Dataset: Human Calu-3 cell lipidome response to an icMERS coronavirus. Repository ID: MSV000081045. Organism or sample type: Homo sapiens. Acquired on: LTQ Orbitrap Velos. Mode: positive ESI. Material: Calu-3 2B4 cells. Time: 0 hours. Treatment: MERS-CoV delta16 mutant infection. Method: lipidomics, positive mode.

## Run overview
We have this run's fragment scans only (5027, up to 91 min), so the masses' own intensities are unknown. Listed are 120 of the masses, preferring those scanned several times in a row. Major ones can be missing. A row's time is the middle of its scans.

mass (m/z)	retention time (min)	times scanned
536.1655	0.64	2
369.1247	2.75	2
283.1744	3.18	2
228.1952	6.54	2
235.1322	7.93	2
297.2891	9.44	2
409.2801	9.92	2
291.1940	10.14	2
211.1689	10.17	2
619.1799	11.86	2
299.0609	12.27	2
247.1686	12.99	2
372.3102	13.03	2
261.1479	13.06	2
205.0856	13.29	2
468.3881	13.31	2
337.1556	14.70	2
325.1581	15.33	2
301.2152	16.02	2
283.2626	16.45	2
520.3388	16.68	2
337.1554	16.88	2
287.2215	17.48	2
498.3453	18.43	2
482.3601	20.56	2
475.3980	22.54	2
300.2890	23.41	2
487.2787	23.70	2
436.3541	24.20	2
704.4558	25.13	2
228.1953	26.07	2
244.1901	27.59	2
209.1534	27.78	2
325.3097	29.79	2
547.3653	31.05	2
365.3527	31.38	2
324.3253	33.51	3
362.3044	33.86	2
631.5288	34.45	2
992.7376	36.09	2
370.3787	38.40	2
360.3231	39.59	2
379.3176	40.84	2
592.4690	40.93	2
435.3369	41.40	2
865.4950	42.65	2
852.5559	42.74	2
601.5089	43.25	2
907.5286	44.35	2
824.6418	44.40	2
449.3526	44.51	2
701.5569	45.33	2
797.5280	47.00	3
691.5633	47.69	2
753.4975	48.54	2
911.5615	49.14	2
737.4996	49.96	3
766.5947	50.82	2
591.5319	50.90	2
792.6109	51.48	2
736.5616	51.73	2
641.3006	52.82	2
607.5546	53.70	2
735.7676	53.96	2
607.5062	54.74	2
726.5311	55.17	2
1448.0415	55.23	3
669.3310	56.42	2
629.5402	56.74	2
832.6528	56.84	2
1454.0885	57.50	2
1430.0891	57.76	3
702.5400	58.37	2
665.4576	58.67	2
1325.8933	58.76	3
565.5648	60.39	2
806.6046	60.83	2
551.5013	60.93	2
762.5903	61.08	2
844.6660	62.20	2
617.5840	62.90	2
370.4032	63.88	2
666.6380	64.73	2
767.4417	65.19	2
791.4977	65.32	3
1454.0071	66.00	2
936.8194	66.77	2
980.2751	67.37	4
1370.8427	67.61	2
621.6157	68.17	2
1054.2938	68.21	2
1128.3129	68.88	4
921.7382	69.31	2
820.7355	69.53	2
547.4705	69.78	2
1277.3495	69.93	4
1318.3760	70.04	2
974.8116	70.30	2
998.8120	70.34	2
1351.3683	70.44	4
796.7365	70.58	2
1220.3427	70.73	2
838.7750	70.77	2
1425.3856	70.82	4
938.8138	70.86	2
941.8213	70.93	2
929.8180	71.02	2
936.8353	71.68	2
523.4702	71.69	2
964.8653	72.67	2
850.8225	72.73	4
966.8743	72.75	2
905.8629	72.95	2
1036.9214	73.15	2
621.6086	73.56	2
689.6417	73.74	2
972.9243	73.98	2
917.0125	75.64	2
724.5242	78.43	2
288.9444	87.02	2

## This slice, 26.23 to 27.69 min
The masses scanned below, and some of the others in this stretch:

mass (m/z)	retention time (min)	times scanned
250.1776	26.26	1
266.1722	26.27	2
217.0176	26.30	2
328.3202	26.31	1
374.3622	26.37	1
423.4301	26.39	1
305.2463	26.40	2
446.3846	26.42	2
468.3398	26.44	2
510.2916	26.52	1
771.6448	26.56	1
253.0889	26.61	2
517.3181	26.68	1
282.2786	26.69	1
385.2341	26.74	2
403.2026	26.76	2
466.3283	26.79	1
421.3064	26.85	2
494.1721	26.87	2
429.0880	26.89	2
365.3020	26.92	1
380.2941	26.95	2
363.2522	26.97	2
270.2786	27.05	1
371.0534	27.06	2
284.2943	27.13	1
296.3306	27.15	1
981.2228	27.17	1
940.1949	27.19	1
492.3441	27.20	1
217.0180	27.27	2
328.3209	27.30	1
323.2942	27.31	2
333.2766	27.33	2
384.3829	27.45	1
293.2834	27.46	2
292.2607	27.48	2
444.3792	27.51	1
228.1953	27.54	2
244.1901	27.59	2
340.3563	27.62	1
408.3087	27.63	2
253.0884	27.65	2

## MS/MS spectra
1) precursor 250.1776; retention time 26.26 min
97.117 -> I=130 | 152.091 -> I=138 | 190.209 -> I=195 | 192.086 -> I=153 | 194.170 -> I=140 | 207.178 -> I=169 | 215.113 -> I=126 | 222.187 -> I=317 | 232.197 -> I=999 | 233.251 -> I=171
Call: Best ion formula, uncertain: C13H25NNaO2+. Another ion of the same compound would help confirm this. Some main peaks are unassigned, so the spectrum may be mixed.

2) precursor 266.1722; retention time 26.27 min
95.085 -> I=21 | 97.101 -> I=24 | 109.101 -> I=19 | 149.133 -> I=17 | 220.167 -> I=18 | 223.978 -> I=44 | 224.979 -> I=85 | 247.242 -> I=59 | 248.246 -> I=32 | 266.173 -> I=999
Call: Best ion formula, uncertain: C13H25NNaO3+. Another ion of the same compound would help confirm this.

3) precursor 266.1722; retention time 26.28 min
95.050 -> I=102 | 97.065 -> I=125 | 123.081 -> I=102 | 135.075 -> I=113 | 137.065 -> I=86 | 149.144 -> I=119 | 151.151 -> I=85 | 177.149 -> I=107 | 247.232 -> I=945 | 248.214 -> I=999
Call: Best ion formula, uncertain: C13H25NNaO3+. Another ion of the same compound would help confirm this. Some main peaks are unassigned, so the spectrum may be mixed.

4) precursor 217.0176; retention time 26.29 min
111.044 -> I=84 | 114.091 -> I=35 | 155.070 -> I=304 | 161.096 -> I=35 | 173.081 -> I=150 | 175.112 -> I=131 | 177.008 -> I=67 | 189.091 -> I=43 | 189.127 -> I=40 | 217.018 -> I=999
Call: Low-mass fragments fit 111.044 C6H7O2+. Formula: undetermined. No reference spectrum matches.

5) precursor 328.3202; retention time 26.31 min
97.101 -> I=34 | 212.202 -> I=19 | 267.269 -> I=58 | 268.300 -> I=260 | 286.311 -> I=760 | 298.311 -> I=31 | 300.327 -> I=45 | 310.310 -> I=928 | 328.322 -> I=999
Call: C20H42NO2+; most likely C20H41NO2 as [M+H]+. No structure assigned. Confidence 0.89.
Peak assignments:
328.322: precursor
310.310: C20H40NO+ (loss of H2O)
300.327: C19H42NO+ (loss of CO)
286.311: C18H40NO+ (loss of C2H2O)
268.300: C18H38N+ (loss of C2H4O2)
267.269: C18H35O+ (loss of C2H7NO)

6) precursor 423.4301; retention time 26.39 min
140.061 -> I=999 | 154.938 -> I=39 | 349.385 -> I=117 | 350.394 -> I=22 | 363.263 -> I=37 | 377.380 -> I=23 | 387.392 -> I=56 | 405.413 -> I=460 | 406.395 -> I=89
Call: Best ion formula, uncertain: C27H55N2O+. A better scan would help confirm this.

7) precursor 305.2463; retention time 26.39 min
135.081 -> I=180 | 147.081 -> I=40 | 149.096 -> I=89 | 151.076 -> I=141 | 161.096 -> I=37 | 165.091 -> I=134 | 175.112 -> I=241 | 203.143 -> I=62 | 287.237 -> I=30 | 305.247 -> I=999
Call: Composition C20H33O2+; not identified further. Confidence 1.00.
Peak assignments:
305.247: precursor
287.237: C20H31O+ (loss of H2O)
203.143: C14H19O+
175.112: C12H15O+
165.091: C10H13O2+
161.096: C11H13O+
151.076: C9H11O2+
149.096: C10H13O+
147.081: C10H11O+
135.081: C9H11O+

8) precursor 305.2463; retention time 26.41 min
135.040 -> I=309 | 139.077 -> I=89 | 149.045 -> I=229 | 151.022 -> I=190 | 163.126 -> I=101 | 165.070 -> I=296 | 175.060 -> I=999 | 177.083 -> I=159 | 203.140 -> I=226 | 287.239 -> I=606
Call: Best ion formula, uncertain: C20H33O2+. Some main peaks are unassigned, so the spectrum may be mixed.

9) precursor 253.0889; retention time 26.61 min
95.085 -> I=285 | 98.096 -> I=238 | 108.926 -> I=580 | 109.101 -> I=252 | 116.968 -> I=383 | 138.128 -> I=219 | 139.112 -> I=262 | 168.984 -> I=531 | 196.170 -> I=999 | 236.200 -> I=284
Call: Low-mass fragments fit 139.112 C9H15O+, 109.101 C8H13+, 95.085 C7H11+. Formula: undetermined. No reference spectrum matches.

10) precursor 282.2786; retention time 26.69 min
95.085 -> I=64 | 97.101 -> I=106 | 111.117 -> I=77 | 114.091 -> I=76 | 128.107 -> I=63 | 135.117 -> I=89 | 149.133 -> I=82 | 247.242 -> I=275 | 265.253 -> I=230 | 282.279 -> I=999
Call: A weak lead: FA 18:1 amide, C18H35NO, [M+H]+. Confidence 0.61.
Peak assignments:
282.279: precursor
265.253: C18H33O+ (loss of NH3)
247.242: C18H31+ (loss of H2O + NH3)
149.133: C11H17+
135.117: C10H15+
128.107: C7H14NO+
114.091: C6H12NO+
111.117: C8H15+
97.101: C7H13+
95.085: C7H11+

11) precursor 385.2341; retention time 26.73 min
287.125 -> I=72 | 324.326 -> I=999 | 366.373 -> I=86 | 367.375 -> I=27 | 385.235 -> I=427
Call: Best ion formula, uncertain: C22H34NaO4+. A better scan would help confirm this.

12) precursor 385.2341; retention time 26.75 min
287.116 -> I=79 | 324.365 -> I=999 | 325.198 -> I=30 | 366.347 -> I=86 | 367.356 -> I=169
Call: Composition C22H34NaO4+; not identified further. A better scan would help confirm this. Some main peaks are unassigned, so the spectrum may be mixed.

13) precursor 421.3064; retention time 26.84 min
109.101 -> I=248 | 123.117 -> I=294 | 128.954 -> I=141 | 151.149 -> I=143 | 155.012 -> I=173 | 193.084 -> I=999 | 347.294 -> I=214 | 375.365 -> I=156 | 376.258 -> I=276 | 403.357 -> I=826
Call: Low-mass fragments fit 151.149 C11H19+, 123.117 C9H15+, 109.101 C8H13+. Formula: undetermined. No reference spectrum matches.

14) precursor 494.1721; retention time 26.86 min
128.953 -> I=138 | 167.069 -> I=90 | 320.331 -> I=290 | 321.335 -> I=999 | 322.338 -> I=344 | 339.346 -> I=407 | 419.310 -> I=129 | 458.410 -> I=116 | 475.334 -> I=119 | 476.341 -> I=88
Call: Formula: undetermined. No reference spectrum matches.

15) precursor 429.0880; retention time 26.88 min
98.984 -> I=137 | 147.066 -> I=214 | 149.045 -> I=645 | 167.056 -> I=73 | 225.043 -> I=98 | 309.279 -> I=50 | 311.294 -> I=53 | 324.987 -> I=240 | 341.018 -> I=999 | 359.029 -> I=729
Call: Reads as siloxane background ion. Confidence 0.95.

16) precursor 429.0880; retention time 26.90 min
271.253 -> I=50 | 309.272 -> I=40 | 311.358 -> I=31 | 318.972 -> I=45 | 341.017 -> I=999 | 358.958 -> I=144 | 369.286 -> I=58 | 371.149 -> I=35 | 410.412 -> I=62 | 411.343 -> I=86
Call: Reads as siloxane background ion. A better scan would help confirm this. Confidence 0.93.

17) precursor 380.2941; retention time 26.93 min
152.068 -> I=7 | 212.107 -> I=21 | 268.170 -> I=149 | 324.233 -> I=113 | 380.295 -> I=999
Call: C26H38NO+; most likely C26H37NO as [M+H]+. No structure assigned. Confidence 0.92.
Candidates for C26H37NO [M+H]+, with the chance of each:
2-phenyl-N-(2,4,6-tritert-butylphenyl)acetamide, CC(C)(C)c1cc(C(C)(C)C)c(NC(=O)Cc2ccccc2)c(C(C)(C)C)c1 22%
Cc1ccc(C(=O)Nc2c(C(C)(C)C)cc(C(C)(C)C)cc2C(C)(C)C)cc1 (in silico) 4%
not listed 74%
Peak assignments:
380.295: precursor
324.233: C22H30NO+ (loss of C4H8)
268.170: C18H22NO+
212.107: C14H14NO+

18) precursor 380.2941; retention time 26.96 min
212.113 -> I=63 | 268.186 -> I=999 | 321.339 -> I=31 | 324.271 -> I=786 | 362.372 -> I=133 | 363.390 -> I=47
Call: Composition C26H38NO+; not identified further. A better scan would help confirm this. Some main peaks are unassigned, so the spectrum may be mixed.

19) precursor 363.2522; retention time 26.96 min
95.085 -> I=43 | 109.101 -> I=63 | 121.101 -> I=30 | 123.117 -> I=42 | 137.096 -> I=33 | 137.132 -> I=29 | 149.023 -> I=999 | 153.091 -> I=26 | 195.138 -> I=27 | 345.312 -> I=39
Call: C22H35O4+; most likely C22H34O4 as [M+H]+. No structure assigned. Confidence 0.96.
Peak assignments:
149.023: C8H5O3+
123.117: C9H15+
109.101: C8H13+
95.085: C7H11+

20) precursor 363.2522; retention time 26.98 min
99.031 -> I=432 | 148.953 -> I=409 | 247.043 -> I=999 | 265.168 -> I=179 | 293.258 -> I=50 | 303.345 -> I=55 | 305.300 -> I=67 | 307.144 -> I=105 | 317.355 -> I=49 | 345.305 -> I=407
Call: Composition C22H35O4+; not identified further. A better scan would help confirm this. Some main peaks are unassigned, so the spectrum may be mixed.

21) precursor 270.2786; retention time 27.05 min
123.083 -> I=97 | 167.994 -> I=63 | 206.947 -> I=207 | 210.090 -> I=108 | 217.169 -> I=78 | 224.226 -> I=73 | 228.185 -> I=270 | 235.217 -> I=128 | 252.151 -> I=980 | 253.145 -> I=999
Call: Best ion formula, uncertain: C17H36NO+. A better scan would help confirm this. Some main peaks are unassigned, so the spectrum may be mixed.

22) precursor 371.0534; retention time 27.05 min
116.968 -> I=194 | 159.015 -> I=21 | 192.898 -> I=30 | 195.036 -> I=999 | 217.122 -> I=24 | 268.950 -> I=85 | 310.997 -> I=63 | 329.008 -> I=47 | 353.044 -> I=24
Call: Reads as metal adduct ion. Confidence 0.78.

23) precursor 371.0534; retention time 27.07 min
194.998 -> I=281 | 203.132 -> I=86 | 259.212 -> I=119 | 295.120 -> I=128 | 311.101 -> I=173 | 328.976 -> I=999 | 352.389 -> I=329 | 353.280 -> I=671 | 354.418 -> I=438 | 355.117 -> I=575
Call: Reads as metal adduct ion. A better scan would help confirm this. Confidence 0.76.

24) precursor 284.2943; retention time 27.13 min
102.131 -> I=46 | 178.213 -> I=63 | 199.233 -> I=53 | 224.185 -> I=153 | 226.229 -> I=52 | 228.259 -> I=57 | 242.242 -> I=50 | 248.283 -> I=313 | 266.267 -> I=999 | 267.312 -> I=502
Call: Best ion formula, uncertain: C18H38NO+. Some main peaks are unassigned, so the spectrum may be mixed.

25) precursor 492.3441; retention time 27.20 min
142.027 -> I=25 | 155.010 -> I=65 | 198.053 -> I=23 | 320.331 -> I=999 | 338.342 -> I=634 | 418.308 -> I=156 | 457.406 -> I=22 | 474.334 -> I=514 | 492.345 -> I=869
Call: Lipid LPE O-20:2 (C25H50NO6P, [M+H]+); chains and positions are not fixed. Confidence 0.91.
Peak assignments:
492.345: precursor
474.334: C25H49NO5P+ (loss of H2O)
418.308: C22H45NO4P+ (loss of C3H6O2)
338.342: C22H44NO+
320.331: C22H42N+
155.010: C3H8O5P+

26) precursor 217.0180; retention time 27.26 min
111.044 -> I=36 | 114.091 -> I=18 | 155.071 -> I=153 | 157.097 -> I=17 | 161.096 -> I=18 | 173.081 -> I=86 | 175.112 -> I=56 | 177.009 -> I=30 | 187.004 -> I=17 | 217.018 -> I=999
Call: Low-mass fragments fit 111.044 C6H7O2+. Formula: undetermined. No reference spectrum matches.

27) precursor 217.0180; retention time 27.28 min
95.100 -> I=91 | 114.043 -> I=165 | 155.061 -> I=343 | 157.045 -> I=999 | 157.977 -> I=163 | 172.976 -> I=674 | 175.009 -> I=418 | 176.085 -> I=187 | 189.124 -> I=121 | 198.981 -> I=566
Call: Mass differences fit C2H2O to 175.009. Formula: undetermined. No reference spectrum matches.

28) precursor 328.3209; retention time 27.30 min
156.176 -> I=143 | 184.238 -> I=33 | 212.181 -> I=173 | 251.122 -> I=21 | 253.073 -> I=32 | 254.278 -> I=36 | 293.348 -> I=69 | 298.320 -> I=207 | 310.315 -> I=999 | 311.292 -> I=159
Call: Composition C20H42NO2+; not identified further.

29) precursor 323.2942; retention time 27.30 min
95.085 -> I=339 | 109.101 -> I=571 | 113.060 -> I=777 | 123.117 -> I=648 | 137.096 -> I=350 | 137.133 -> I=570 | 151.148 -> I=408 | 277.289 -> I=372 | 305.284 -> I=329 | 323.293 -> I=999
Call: C21H39O2+; most likely C21H38O2 as [M+H]+. No structure assigned. Confidence 0.81.
Candidates for C21H38O2 [M+H]+, with the chance of each:
3-Hexadecyl-5-methylfuran-2(5H)-one, CCCCCCCCCCCCCCCCC1=CC(C)OC1=O 16%
not listed 84%
Peak assignments:
323.293: precursor
305.284: C21H37O+ (loss of H2O)
277.289: C20H37+ (loss of CH2O2)
151.148: C11H19+
137.133: C10H17+
137.096: C9H13O+
123.117: C9H15+
113.060: C6H9O2+
109.101: C8H13+
95.085: C7H11+

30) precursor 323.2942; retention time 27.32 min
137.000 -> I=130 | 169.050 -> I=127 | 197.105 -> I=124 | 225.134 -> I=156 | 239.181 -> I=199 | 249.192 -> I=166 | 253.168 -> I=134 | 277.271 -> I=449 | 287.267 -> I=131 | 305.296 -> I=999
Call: Composition C21H39O2+; not identified further. A better scan would help confirm this. Some main peaks are unassigned, so the spectrum may be mixed.

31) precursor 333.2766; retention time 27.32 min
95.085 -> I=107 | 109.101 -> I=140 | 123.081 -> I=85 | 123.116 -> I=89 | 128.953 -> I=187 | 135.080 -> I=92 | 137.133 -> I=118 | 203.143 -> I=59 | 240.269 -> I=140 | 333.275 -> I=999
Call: Best ion formula, uncertain: C20H38NaO2+. Another ion of the same compound would help confirm this.

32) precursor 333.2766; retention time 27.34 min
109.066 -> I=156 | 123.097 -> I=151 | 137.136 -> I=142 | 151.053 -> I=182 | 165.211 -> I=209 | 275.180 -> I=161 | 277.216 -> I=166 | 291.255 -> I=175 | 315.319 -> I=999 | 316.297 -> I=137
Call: Best ion formula, uncertain: C20H38NaO2+. Another ion of the same compound would help confirm this. Some main peaks are unassigned, so the spectrum may be mixed.

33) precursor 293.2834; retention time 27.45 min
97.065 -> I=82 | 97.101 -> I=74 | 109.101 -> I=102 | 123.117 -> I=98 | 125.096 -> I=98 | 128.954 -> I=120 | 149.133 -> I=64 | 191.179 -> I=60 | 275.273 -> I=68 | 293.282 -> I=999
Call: Composition C20H37O+; not identified further. Confidence 1.00.
Peak assignments:
293.282: precursor
275.273: C20H35+ (loss of H2O)
191.179: C14H23+
149.133: C11H17+
125.096: C8H13O+
123.117: C9H15+
109.101: C8H13+
97.101: C7H13+
97.065: C6H9O+

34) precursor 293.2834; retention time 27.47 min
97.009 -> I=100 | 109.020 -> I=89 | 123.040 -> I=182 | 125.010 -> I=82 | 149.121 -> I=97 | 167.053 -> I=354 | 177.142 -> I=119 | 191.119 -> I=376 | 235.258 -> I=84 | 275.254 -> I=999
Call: Composition C20H37O+; not identified further. A better scan would help confirm this. Some main peaks are unassigned, so the spectrum may be mixed.

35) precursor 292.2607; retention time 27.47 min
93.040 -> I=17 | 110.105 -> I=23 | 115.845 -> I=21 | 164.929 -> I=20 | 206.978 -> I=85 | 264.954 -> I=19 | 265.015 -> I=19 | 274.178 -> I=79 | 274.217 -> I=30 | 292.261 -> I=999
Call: Best ion formula, uncertain: C17H35NNaO+. Another ion of the same compound would help confirm this.

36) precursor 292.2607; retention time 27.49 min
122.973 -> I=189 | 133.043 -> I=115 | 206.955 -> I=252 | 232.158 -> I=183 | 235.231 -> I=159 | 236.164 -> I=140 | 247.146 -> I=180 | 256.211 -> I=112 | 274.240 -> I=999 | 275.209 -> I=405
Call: Best ion formula, uncertain: C17H35NNaO+. Another ion of the same compound would help confirm this. Some main peaks are unassigned, so the spectrum may be mixed.

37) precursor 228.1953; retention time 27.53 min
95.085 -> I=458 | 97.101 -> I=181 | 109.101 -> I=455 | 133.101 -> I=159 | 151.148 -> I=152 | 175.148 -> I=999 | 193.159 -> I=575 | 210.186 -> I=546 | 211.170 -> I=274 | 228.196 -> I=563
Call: Composition C13H26NO2+; not identified further. Confidence 1.00.
Peak assignments:
228.196: precursor
211.170: C13H23O2+ (loss of NH3)
210.186: C13H24NO+ (loss of H2O)
193.159: C13H21O+ (loss of H2O + NH3)
175.148: C13H19+ (loss of 2 H2O + NH3)
151.148: C11H19+ (loss of C2H7NO2)
133.101: C10H13+
109.101: C8H13+
97.101: C7H13+
95.085: C7H11+

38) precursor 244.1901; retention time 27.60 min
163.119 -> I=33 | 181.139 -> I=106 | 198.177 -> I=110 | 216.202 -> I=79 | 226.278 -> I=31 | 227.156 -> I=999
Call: Composition C13H26NO3+; not identified further. A better scan would help confirm this. Some main peaks are unassigned, so the spectrum may be mixed.

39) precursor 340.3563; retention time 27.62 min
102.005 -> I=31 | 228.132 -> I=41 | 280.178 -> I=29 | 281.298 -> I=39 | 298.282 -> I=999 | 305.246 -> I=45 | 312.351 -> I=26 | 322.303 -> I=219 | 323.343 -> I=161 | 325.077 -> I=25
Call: Best ion formula, uncertain: C22H46NO+. Another ion of the same compound would help confirm this. Some main peaks are unassigned, so the spectrum may be mixed.

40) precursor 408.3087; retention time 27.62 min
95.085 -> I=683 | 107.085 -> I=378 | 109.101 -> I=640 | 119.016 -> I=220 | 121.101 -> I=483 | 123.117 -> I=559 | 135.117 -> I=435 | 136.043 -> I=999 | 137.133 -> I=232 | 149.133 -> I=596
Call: Best ion formula, uncertain: C24H42NO4+. A better scan would help confirm this. Confidence 0.70.
Peak assignments:
149.133: C11H17+
137.133: C10H17+
135.117: C10H15+
123.117: C9H15+
121.101: C9H13+
109.101: C8H13+
107.085: C8H11+
95.085: C7H11+

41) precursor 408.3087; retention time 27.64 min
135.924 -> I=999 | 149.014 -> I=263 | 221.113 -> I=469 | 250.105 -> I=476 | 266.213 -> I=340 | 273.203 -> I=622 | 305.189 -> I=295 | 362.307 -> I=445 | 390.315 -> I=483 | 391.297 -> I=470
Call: Best ion formula, uncertain: C24H42NO4+. A better scan would help confirm this. Some main peaks are unassigned, so the spectrum may be mixed.

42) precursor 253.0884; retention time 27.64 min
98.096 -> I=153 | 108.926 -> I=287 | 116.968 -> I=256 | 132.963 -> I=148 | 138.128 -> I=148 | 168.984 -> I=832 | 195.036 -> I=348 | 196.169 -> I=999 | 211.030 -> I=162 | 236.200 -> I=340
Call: Formula: undetermined. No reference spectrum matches.

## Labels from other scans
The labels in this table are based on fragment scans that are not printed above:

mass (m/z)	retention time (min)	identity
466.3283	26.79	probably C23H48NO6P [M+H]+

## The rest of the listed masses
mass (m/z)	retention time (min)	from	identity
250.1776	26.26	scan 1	tentatively C13H25NNaO2+ (the spectrum may be mixed)
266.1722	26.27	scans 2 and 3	tentatively C13H25NNaO3+
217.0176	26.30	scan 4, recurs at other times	not assigned (perhaps background, or a peak's tail)
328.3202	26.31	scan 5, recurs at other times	probably C20H41NO2 [M+H]+ (perhaps background, or a peak's tail)
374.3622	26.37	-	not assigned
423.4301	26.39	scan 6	tentatively C27H55N2O+
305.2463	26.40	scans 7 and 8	C20H33O2+
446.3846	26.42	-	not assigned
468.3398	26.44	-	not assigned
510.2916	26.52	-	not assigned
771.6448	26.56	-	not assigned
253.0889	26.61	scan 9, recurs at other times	not assigned (perhaps background, or a peak's tail)
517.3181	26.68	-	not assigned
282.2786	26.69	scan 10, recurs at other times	tentatively FA 18:1 amide, C18H35NO [M+H]+, usually a lab contaminant (perhaps background, or a peak's tail)
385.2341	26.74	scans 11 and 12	tentatively C22H34NaO4+
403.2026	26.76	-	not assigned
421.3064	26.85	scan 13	not assigned
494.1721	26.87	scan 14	not assigned
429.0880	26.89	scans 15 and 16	probably a siloxane background ion
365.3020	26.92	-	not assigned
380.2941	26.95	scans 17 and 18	probably C26H37NO [M+H]+
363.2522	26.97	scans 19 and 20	probably C22H34O4 [M+H]+
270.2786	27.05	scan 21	tentatively C17H36NO+ (the spectrum may be mixed)
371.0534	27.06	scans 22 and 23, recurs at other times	probably a metal adduct ion (perhaps background, or a peak's tail)
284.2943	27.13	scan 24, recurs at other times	tentatively C18H38NO+ (the spectrum may be mixed) (perhaps background, or a peak's tail)
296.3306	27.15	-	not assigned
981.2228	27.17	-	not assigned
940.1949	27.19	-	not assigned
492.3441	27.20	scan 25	LPE O-20:2, C25H50NO6P [M+H]+
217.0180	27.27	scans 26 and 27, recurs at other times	not assigned (perhaps background, or a peak's tail)
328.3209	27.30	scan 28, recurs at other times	probably C20H42NO2+ (perhaps background, or a peak's tail)
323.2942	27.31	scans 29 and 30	probably C21H38O2 [M+H]+
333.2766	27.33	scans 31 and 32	tentatively C20H38NaO2+
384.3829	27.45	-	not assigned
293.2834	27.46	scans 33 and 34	C20H37O+
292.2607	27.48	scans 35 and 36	tentatively C17H35NNaO+
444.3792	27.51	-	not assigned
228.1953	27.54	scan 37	C13H26NO2+
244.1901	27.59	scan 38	probably C13H26NO3+ (the spectrum may be mixed)
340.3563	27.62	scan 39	tentatively C22H46NO+ (the spectrum may be mixed)
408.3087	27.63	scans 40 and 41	tentatively C24H42NO4+
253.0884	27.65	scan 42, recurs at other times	not assigned (perhaps background, or a peak's tail)